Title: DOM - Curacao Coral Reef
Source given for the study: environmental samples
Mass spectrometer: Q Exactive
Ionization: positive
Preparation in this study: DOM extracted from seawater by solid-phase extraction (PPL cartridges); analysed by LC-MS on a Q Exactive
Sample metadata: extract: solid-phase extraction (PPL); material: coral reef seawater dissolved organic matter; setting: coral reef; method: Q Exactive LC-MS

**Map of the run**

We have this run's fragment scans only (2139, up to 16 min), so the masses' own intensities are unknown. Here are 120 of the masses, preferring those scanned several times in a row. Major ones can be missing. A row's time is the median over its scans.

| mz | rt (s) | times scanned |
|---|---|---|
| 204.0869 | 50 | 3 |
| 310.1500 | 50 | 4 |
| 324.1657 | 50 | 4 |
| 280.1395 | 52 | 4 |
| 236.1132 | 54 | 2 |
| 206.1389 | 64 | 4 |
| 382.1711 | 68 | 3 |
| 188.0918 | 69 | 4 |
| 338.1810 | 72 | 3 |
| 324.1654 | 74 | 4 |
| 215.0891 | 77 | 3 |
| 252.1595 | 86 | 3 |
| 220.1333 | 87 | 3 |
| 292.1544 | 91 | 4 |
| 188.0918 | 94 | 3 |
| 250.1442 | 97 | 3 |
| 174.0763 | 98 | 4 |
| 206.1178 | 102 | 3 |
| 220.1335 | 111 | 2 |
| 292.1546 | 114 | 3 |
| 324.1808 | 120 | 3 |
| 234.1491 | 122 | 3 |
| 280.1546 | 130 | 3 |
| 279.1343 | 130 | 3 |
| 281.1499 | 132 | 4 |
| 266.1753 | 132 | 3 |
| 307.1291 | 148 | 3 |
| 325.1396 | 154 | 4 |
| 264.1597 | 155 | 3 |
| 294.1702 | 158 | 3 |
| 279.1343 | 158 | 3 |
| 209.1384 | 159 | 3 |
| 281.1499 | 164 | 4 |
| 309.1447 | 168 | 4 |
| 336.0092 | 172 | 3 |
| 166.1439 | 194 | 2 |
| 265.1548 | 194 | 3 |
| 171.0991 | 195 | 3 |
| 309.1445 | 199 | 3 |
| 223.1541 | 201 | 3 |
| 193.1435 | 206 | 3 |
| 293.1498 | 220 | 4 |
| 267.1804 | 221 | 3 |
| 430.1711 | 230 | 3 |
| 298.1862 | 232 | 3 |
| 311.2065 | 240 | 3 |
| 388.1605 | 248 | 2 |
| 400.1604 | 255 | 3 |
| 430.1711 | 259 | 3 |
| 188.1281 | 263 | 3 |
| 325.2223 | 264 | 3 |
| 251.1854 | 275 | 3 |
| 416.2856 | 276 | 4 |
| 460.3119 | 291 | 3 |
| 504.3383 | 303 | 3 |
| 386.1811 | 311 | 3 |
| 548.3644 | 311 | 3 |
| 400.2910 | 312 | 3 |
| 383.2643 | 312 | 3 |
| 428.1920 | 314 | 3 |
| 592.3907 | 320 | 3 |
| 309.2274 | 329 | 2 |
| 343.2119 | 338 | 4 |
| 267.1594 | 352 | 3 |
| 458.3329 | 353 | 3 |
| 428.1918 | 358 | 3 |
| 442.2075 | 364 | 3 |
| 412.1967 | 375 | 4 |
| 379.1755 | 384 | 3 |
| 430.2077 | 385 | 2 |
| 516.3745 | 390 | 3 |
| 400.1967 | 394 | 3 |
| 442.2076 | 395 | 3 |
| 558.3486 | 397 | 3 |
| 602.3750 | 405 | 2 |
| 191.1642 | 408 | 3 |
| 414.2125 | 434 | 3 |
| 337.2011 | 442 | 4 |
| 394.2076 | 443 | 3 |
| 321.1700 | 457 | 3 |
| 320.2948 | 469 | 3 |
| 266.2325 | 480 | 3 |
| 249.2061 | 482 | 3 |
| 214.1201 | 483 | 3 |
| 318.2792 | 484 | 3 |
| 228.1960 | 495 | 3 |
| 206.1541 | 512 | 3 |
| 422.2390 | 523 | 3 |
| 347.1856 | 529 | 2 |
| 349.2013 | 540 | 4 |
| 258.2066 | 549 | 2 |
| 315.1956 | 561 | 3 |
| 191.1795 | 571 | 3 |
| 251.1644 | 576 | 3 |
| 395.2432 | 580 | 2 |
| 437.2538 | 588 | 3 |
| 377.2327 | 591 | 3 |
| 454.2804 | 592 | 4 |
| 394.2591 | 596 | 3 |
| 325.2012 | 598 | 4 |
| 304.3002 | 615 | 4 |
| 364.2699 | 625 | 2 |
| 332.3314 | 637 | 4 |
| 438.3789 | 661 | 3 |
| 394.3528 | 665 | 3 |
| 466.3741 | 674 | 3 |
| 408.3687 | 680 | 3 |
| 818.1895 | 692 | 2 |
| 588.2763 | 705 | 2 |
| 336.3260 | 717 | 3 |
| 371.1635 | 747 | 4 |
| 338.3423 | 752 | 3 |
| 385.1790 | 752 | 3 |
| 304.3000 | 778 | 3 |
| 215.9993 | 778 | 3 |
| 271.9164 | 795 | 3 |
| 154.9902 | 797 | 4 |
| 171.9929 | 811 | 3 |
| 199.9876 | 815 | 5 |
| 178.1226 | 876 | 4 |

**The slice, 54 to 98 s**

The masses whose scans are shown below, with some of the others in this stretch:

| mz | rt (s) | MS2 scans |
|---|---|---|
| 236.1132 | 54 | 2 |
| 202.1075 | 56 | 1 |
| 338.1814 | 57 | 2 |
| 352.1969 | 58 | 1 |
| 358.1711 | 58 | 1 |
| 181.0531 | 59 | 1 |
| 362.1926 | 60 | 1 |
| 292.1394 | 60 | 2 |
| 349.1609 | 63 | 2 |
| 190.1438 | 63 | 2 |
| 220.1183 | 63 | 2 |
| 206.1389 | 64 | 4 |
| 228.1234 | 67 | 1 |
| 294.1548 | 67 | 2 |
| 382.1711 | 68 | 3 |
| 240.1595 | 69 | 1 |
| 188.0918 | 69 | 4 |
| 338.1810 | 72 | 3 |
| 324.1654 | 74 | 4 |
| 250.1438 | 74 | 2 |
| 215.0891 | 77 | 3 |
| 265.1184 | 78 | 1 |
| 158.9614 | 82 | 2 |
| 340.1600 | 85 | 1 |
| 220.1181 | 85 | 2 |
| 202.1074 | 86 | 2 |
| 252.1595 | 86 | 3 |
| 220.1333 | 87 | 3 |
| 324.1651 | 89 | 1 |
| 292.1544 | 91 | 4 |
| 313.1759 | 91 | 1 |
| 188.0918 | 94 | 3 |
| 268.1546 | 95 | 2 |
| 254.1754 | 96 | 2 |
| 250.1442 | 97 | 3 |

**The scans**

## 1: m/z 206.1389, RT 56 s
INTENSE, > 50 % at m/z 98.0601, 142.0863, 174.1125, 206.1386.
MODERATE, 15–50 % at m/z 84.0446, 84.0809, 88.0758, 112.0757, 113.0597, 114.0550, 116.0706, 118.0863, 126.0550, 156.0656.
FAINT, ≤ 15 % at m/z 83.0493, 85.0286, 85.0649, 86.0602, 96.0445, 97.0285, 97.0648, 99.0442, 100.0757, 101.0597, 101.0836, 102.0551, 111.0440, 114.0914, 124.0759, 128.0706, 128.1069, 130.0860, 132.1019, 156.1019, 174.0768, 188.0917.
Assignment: Composition C9H20NO4+; not identified further. (p = 0.94).
Assigned peaks:
m/z 206.1386 precursor
m/z 174.1125 C8H16NO3+ (loss of CH4O)
m/z 156.1019 C8H14NO2+
m/z 142.0863 C7H12NO2+
m/z 132.1019 C6H14NO2+ (loss of C3H6O2)
m/z 130.0860 C6H12NO2+ (loss of C3H8O2)
m/z 128.1069 C7H14NO+ (loss of C2H6O3)
m/z 128.0706 C6H10NO2+
m/z 126.0550 C6H8NO2+
m/z 124.0759 C7H10NO+
m/z 118.0863 C5H12NO2+ (loss of C4H8O2)
m/z 116.0706 C5H10NO2+ (loss of C4H10O2)
m/z 114.0914 C6H12NO+ (loss of C3H8O3)
m/z 113.0597 C6H9O2+
m/z 112.0757 C6H10NO+
m/z 111.0440 C6H7O2+
m/z 102.0551 C4H8NO2+
m/z 101.0597 C5H9O2+
m/z 100.0757 C5H10NO+
m/z 99.0442 C5H7O2+
m/z 98.0601 C5H8NO+
m/z 97.0648 C6H9O+
m/z 97.0285 C5H5O2+
m/z 96.0445 C5H6NO+
m/z 88.0758 C4H10NO+
m/z 86.0602 C4H8NO+
m/z 85.0649 C5H9O+
m/z 85.0286 C4H5O2+
m/z 84.0809 C5H10N+
m/z 84.0446 C4H6NO+
m/z 83.0493 C5H7O+

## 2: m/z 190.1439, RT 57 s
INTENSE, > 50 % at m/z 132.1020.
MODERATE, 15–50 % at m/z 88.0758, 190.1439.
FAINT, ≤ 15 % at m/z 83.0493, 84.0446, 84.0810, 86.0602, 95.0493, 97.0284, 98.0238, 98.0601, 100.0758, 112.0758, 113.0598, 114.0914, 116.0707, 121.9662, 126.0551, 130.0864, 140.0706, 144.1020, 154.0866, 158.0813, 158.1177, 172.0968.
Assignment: Likely formula C9H19NO3 ([M+H]+, ion C9H20NO3+). (p = 0.92).
Candidates for C9H19NO3 [M+H]+, with the chance of each:
4-[bis(2-hydroxyethyl)amino]pentan-2-one, CC(=O)CC(C)N(CCO)CCO 6%
4-(dimethylamino)-6-methoxy-2-methyloxan-3-ol, COC1CC(N(C)C)C(O)C(C)O1 5%
none of these 89%
Assigned peaks:
m/z 190.1439 precursor
m/z 158.1177 C8H16NO2+ (loss of CH4O)
m/z 132.1020 C6H14NO2+ (loss of C3H6O)
m/z 116.0707 C5H10NO2+ (loss of C4H10O)
m/z 114.0914 C6H12NO+ (loss of C3H8O2)
m/z 112.0758 C6H10NO+
m/z 98.0601 C5H8NO+
m/z 88.0758 C4H10NO+
m/z 86.0602 C4H8NO+
m/z 84.0446 C4H6NO+

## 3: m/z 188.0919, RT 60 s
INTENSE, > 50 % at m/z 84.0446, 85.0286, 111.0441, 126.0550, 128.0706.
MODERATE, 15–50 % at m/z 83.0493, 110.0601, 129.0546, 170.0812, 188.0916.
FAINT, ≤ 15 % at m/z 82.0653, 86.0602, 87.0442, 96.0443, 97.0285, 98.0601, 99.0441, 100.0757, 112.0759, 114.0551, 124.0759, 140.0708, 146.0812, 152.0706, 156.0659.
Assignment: Composition C8H14NO4+; not identified further. (p = 1.00). Likely class: Organooxygen compounds. May be an in-source fragment.
Assigned peaks:
m/z 188.0916 precursor
m/z 170.0812 C8H12NO3+ (loss of H2O)
m/z 152.0706 C8H10NO2+ (loss of 2 H2O)
m/z 146.0812 C6H12NO3+ (loss of C2H2O)
m/z 129.0546 C6H9O3+ (loss of C2H5NO)
m/z 128.0706 C6H10NO2+ (loss of C2H4O2)
m/z 126.0550 C6H8NO2+ (loss of C2H6O2)
m/z 114.0551 C5H8NO2+ (loss of C3H6O2)
m/z 111.0441 C6H7O2+ (loss of C2H7NO2)
m/z 110.0601 C6H8NO+ (loss of C2H6O3)
m/z 100.0757 C5H10NO+ (loss of C3H4O3)
m/z 98.0601 C5H8NO+ (loss of C3H6O3)
m/z 87.0442 C4H7O2+
m/z 86.0602 C4H8NO+
m/z 85.0286 C4H5O2+
m/z 84.0446 C4H6NO+
m/z 83.0493 C5H7O+
m/z 82.0653 C5H8N+

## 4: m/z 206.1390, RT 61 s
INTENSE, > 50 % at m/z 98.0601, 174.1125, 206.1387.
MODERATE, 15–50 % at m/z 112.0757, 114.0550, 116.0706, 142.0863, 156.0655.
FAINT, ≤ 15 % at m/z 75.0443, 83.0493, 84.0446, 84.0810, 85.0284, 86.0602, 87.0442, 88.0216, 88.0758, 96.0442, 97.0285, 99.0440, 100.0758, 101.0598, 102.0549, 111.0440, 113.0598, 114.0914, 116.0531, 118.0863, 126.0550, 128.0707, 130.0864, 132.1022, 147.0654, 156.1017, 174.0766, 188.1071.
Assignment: Composition C9H20NO4+; not identified further. (p = 0.94).
Assigned peaks:
m/z 206.1387 precursor
m/z 174.1125 C8H16NO3+ (loss of CH4O)
m/z 156.1017 C8H14NO2+
m/z 147.0654 C6H11O4+ (loss of C3H9N)
m/z 142.0863 C7H12NO2+
m/z 132.1022 C6H14NO2+ (loss of C3H6O2)
m/z 130.0864 C6H12NO2+ (loss of C3H8O2)
m/z 128.0707 C6H10NO2+
m/z 126.0550 C6H8NO2+
m/z 118.0863 C5H12NO2+ (loss of C4H8O2)
m/z 116.0706 C5H10NO2+ (loss of C4H10O2)
m/z 114.0914 C6H12NO+ (loss of C3H8O3)
m/z 113.0598 C6H9O2+
m/z 112.0757 C6H10NO+
m/z 111.0440 C6H7O2+
m/z 102.0549 C4H8NO2+
m/z 101.0598 C5H9O2+
m/z 100.0758 C5H10NO+
m/z 99.0440 C5H7O2+
m/z 98.0601 C5H8NO+
m/z 97.0285 C5H5O2+
m/z 96.0442 C5H6NO+
m/z 88.0758 C4H10NO+
m/z 87.0442 C4H7O2+
m/z 86.0602 C4H8NO+
m/z 85.0284 C4H5O2+
m/z 84.0810 C5H10N+
m/z 84.0446 C4H6NO+
m/z 83.0493 C5H7O+
m/z 75.0443 C3H7O2+

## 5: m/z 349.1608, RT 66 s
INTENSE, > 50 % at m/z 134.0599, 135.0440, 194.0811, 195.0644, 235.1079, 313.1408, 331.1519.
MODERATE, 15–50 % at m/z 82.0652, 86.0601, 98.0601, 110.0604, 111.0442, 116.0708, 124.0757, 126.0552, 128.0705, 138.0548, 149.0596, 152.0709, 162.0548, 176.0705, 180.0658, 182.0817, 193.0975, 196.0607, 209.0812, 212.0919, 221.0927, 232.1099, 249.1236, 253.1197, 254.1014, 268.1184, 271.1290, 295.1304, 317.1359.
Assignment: Likely formula C14H24N2O8 ([M+H]+, ion C14H25N2O8+). (p = 0.90).
Assigned peaks:
m/z 271.1290 C12H19N2O5+ (loss of C2H6O3)
m/z 268.1184 C13H18NO5+
m/z 254.1014 C12H16NO5+
m/z 249.1236 C13H17N2O3+
m/z 235.1079 C12H15N2O3+
m/z 221.0927 C11H13N2O3+
m/z 212.0919 C10H14NO4+
m/z 209.0812 C11H13O4+
m/z 182.0817 C9H12NO3+
m/z 180.0658 C9H10NO3+
m/z 176.0705 C10H10NO2+
m/z 162.0548 C9H8NO2+
m/z 152.0709 C8H10NO2+
m/z 149.0596 C9H9O2+
m/z 138.0548 C7H8NO2+
m/z 135.0440 C8H7O2+
m/z 134.0599 C8H8NO+
m/z 128.0705 C6H10NO2+
m/z 126.0552 C6H8NO2+
m/z 124.0757 C7H10NO+
m/z 116.0708 C5H10NO2+
m/z 111.0442 C6H7O2+
m/z 110.0604 C6H8NO+
m/z 98.0601 C5H8NO+
m/z 86.0601 C4H8NO+
m/z 82.0652 C5H8N+

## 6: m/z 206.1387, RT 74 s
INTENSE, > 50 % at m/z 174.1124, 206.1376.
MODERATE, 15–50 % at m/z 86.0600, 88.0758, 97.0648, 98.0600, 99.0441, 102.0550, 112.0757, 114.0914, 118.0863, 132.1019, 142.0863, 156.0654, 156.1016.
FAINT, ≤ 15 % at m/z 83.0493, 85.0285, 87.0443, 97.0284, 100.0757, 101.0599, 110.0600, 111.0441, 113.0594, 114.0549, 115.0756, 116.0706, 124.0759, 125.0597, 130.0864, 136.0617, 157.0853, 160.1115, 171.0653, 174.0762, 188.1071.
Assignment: Likely formula C9H19NO4 ([M+H]+, ion C9H20NO4+). (p = 0.87).
Assigned peaks:
m/z 206.1376 precursor
m/z 174.1124 C8H16NO3+ (loss of CH4O)
m/z 157.0853 C8H13O3+
m/z 156.1016 C8H14NO2+
m/z 142.0863 C7H12NO2+
m/z 132.1019 C6H14NO2+ (loss of C3H6O2)
m/z 130.0864 C6H12NO2+ (loss of C3H8O2)
m/z 125.0597 C7H9O2+
m/z 124.0759 C7H10NO+
m/z 118.0863 C5H12NO2+ (loss of C4H8O2)
m/z 116.0706 C5H10NO2+ (loss of C4H10O2)
m/z 115.0756 C6H11O2+ (loss of C3H9NO2)
m/z 114.0914 C6H12NO+ (loss of C3H8O3)
m/z 113.0594 C6H9O2+
m/z 112.0757 C6H10NO+
m/z 111.0441 C6H7O2+
m/z 110.0600 C6H8NO+
m/z 102.0550 C4H8NO2+
m/z 101.0599 C5H9O2+
m/z 100.0757 C5H10NO+
m/z 99.0441 C5H7O2+
m/z 98.0600 C5H8NO+
m/z 97.0648 C6H9O+
m/z 97.0284 C5H5O2+
m/z 88.0758 C4H10NO+
m/z 87.0443 C4H7O2+
m/z 86.0600 C4H8NO+
m/z 85.0285 C4H5O2+
m/z 83.0493 C5H7O+

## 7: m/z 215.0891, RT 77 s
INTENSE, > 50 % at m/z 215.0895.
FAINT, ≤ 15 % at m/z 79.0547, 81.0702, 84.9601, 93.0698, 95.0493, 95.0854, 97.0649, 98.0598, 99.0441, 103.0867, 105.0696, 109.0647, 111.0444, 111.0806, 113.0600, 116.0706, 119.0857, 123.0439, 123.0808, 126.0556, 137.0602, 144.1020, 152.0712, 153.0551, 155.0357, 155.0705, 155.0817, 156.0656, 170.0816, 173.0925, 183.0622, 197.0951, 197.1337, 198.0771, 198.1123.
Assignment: Likely formula C8H16O5 ([M+Na]+, ion C8H16NaO5+).

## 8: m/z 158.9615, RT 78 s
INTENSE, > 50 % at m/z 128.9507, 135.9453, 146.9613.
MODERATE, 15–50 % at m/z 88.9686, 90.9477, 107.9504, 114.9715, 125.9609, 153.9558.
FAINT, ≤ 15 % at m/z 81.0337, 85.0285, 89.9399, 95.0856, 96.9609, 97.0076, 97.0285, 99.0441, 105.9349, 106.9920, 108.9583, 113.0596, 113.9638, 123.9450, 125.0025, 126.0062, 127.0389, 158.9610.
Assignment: Reads as salt cluster ion. (p = 0.80)

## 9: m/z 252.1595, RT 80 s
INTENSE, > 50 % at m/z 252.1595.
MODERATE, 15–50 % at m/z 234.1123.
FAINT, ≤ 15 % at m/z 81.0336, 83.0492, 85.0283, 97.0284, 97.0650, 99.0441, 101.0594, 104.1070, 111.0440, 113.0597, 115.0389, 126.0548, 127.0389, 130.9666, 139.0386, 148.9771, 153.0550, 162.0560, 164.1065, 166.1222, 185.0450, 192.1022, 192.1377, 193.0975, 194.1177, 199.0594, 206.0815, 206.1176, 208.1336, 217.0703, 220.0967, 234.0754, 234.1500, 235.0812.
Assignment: Ion formula probably C14H22NO3+.

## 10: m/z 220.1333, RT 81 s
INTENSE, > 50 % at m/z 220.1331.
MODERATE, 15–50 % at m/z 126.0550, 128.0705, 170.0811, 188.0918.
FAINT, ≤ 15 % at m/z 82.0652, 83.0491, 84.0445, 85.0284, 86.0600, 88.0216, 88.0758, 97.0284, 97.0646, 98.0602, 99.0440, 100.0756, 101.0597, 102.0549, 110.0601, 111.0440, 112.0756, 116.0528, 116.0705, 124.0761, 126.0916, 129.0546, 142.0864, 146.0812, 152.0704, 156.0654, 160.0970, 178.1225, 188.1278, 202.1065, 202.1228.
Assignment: Likely formula C13H17NO2 ([M+H]+, ion C13H18NO2+). (p = 0.78).
Assigned peaks:
m/z 220.1331 precursor
m/z 202.1228 C13H16NO+ (loss of H2O)
m/z 152.0704 C8H10NO2+ (loss of C5H8)
m/z 142.0864 C7H12NO2+ (loss of C6H6)
m/z 128.0705 C6H10NO2+ (loss of C7H8)
m/z 126.0550 C6H8NO2+ (loss of C7H10)
m/z 116.0705 C5H10NO2+
m/z 111.0440 C6H7O2+
m/z 110.0601 C6H8NO+
m/z 102.0549 C4H8NO2+
m/z 100.0756 C5H10NO+
m/z 99.0440 C5H7O2+
m/z 98.0602 C5H8NO+
m/z 97.0646 C6H9O+
m/z 88.0758 C4H10NO+
m/z 86.0600 C4H8NO+
m/z 85.0284 C4H5O2+
m/z 84.0445 C4H6NO+
m/z 83.0491 C5H7O+
m/z 82.0652 C5H8N+

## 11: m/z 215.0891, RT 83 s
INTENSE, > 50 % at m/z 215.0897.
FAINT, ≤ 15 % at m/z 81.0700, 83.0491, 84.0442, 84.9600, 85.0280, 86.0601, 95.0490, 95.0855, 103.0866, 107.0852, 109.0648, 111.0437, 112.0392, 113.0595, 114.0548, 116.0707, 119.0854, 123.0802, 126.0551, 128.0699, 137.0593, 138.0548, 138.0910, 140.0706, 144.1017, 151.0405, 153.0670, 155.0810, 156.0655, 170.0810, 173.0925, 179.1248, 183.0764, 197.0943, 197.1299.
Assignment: Ion formula probably C8H16NaO5+. A better scan would help confirm this.

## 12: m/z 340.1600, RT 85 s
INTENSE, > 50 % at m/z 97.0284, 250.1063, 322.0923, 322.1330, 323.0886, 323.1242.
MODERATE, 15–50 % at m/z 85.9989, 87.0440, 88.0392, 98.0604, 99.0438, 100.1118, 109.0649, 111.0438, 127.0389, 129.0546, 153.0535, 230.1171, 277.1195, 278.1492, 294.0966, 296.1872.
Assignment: By mass alone: 129.0546 C6H9O3+, 127.0389 C6H7O3+, 111.0438 C6H7O2+, 109.0649 C7H9O+, 100.1118 C6H14N+, 99.0438 C5H7O2+, 98.0604 C5H8NO+, 97.0284 C5H5O2+, 88.0392 C3H6NO2+, 87.0440 C4H7O2+. No formula scored well. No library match.

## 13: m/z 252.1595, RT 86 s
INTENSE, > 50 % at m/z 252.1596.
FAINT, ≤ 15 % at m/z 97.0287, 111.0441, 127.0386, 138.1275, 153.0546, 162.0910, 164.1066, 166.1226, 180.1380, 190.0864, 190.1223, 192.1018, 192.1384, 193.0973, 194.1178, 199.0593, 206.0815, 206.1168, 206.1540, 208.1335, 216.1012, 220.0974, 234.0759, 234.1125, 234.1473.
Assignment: Ion formula probably C14H22NO3+.

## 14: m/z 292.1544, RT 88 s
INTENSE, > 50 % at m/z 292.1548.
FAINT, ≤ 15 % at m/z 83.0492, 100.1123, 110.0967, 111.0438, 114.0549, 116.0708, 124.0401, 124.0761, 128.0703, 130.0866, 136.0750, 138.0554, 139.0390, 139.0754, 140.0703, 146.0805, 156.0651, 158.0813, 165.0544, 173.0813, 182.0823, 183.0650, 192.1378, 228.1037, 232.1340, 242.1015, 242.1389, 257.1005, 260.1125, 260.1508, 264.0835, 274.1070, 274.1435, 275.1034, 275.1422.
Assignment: Ion formula probably C16H22NO4+. (p = 0.51).
Assigned peaks:
m/z 292.1548 precursor
m/z 274.1435 C16H20NO3+ (loss of H2O)
m/z 242.1389 C12H20NO4+ (loss of C4H2)
m/z 232.1340 C14H18NO2+ (loss of C2H4O2)
m/z 192.1378 C12H18NO+
m/z 183.0650 C9H11O4+
m/z 173.0813 C8H13O4+
m/z 165.0544 C9H9O3+
m/z 158.0813 C7H12NO3+
m/z 156.0651 C7H10NO3+
m/z 146.0805 C6H12NO3+
m/z 140.0703 C7H10NO2+
m/z 139.0754 C8H11O2+
m/z 139.0390 C7H7O3+
m/z 138.0554 C7H8NO2+
m/z 136.0750 C8H10NO+
m/z 130.0866 C6H12NO2+
m/z 128.0703 C6H10NO2+
m/z 124.0761 C7H10NO+
m/z 124.0401 C6H6NO2+
m/z 116.0708 C5H10NO2+
m/z 114.0549 C5H8NO2+
m/z 111.0438 C6H7O2+
m/z 110.0967 C7H12N+
m/z 100.1123 C6H14N+
m/z 83.0492 C5H7O+

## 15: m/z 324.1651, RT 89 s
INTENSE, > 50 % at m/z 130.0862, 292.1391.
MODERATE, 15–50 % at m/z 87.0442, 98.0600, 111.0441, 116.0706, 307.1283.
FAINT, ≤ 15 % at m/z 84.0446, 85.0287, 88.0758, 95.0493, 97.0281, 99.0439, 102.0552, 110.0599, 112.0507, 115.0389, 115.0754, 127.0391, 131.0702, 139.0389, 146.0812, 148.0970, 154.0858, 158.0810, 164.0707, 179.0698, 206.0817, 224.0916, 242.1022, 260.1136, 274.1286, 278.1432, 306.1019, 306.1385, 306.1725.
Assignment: Ion formula probably C13H26NO8+. (p = 0.69).
Assigned peaks:
m/z 292.1391 C12H22NO7+ (loss of CH4O)
m/z 274.1286 C12H20NO6+
m/z 260.1136 C11H18NO6+
m/z 242.1022 C11H16NO5+
m/z 224.0916 C11H14NO4+
m/z 206.0817 C11H12NO3+
m/z 179.0698 C10H11O3+
m/z 164.0707 C9H10NO2+
m/z 158.0810 C7H12NO3+
m/z 154.0858 C8H12NO2+
m/z 148.0970 C6H14NO3+
m/z 146.0812 C6H12NO3+
m/z 139.0389 C7H7O3+
m/z 131.0702 C6H11O3+
m/z 130.0862 C6H12NO2+
m/z 127.0391 C6H7O3+
m/z 116.0706 C5H10NO2+
m/z 115.0754 C6H11O2+
m/z 115.0389 C5H7O3+
m/z 111.0441 C6H7O2+
m/z 110.0599 C6H8NO+
m/z 102.0552 C4H8NO2+
m/z 99.0439 C5H7O2+
m/z 98.0600 C5H8NO+
m/z 97.0281 C5H5O2+
m/z 95.0493 C6H7O+
m/z 88.0758 C4H10NO+
m/z 87.0442 C4H7O2+
m/z 85.0287 C4H5O2+
m/z 84.0446 C4H6NO+

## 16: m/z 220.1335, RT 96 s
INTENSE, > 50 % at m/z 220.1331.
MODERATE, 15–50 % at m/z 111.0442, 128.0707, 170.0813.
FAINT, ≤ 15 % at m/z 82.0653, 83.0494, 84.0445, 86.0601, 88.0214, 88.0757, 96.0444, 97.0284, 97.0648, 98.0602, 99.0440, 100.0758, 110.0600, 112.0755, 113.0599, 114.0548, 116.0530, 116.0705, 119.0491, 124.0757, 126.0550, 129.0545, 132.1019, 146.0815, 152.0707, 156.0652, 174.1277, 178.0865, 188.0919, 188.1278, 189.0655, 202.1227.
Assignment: Likely formula C13H17NO2 ([M+H]+, ion C13H18NO2+). (p = 0.79).
Assigned peaks:
m/z 220.1331 precursor
m/z 202.1227 C13H16NO+ (loss of H2O)
m/z 152.0707 C8H10NO2+ (loss of C5H8)
m/z 132.1019 C6H14NO2+ (loss of C7H4)
m/z 128.0707 C6H10NO2+ (loss of C7H8)
m/z 126.0550 C6H8NO2+ (loss of C7H10)
m/z 114.0548 C5H8NO2+
m/z 112.0755 C6H10NO+
m/z 111.0442 C6H7O2+
m/z 110.0600 C6H8NO+
m/z 100.0758 C5H10NO+
m/z 99.0440 C5H7O2+
m/z 98.0602 C5H8NO+
m/z 88.0757 C4H10NO+
m/z 86.0601 C4H8NO+
m/z 84.0445 C4H6NO+
m/z 83.0494 C5H7O+
m/z 82.0653 C5H8N+

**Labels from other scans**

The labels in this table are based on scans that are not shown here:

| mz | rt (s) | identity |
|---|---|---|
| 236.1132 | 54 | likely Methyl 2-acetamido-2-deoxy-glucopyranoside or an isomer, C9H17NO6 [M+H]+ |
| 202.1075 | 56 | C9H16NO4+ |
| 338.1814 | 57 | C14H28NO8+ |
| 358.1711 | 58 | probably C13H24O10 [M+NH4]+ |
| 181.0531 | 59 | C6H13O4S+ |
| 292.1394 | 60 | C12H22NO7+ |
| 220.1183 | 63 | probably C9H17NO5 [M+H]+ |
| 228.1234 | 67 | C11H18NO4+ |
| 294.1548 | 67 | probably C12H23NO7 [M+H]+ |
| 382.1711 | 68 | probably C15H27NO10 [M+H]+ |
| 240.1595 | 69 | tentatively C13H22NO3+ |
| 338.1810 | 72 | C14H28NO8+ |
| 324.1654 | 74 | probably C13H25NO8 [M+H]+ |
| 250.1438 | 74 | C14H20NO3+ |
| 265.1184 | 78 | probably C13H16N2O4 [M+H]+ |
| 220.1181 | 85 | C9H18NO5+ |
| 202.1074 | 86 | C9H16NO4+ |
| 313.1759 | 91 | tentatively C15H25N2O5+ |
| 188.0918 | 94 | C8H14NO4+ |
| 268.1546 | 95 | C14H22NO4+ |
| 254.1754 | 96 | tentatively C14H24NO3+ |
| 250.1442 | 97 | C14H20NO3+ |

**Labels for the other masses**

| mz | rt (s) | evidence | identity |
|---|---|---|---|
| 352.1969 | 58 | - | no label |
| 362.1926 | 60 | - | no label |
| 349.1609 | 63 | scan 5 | probably C14H24N2O8 [M+H]+ |
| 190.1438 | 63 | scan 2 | probably C9H19NO3 [M+H]+ |
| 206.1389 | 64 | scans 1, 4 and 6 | probably C9H19NO4 [M+H]+ |
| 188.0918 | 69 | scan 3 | C8H14NO4+ |
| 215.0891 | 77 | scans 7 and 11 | probably C8H16O5 [M+Na]+ |
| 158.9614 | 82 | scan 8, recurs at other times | probably a salt cluster ion (perhaps background, or a peak's tail) |
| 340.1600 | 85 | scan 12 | no label |
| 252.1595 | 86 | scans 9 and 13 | tentatively C14H22NO3+ |
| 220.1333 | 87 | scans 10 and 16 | probably C13H17NO2 [M+H]+ |
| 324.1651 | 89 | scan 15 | tentatively C13H26NO8+ |
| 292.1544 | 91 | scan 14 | tentatively C16H22NO4+ |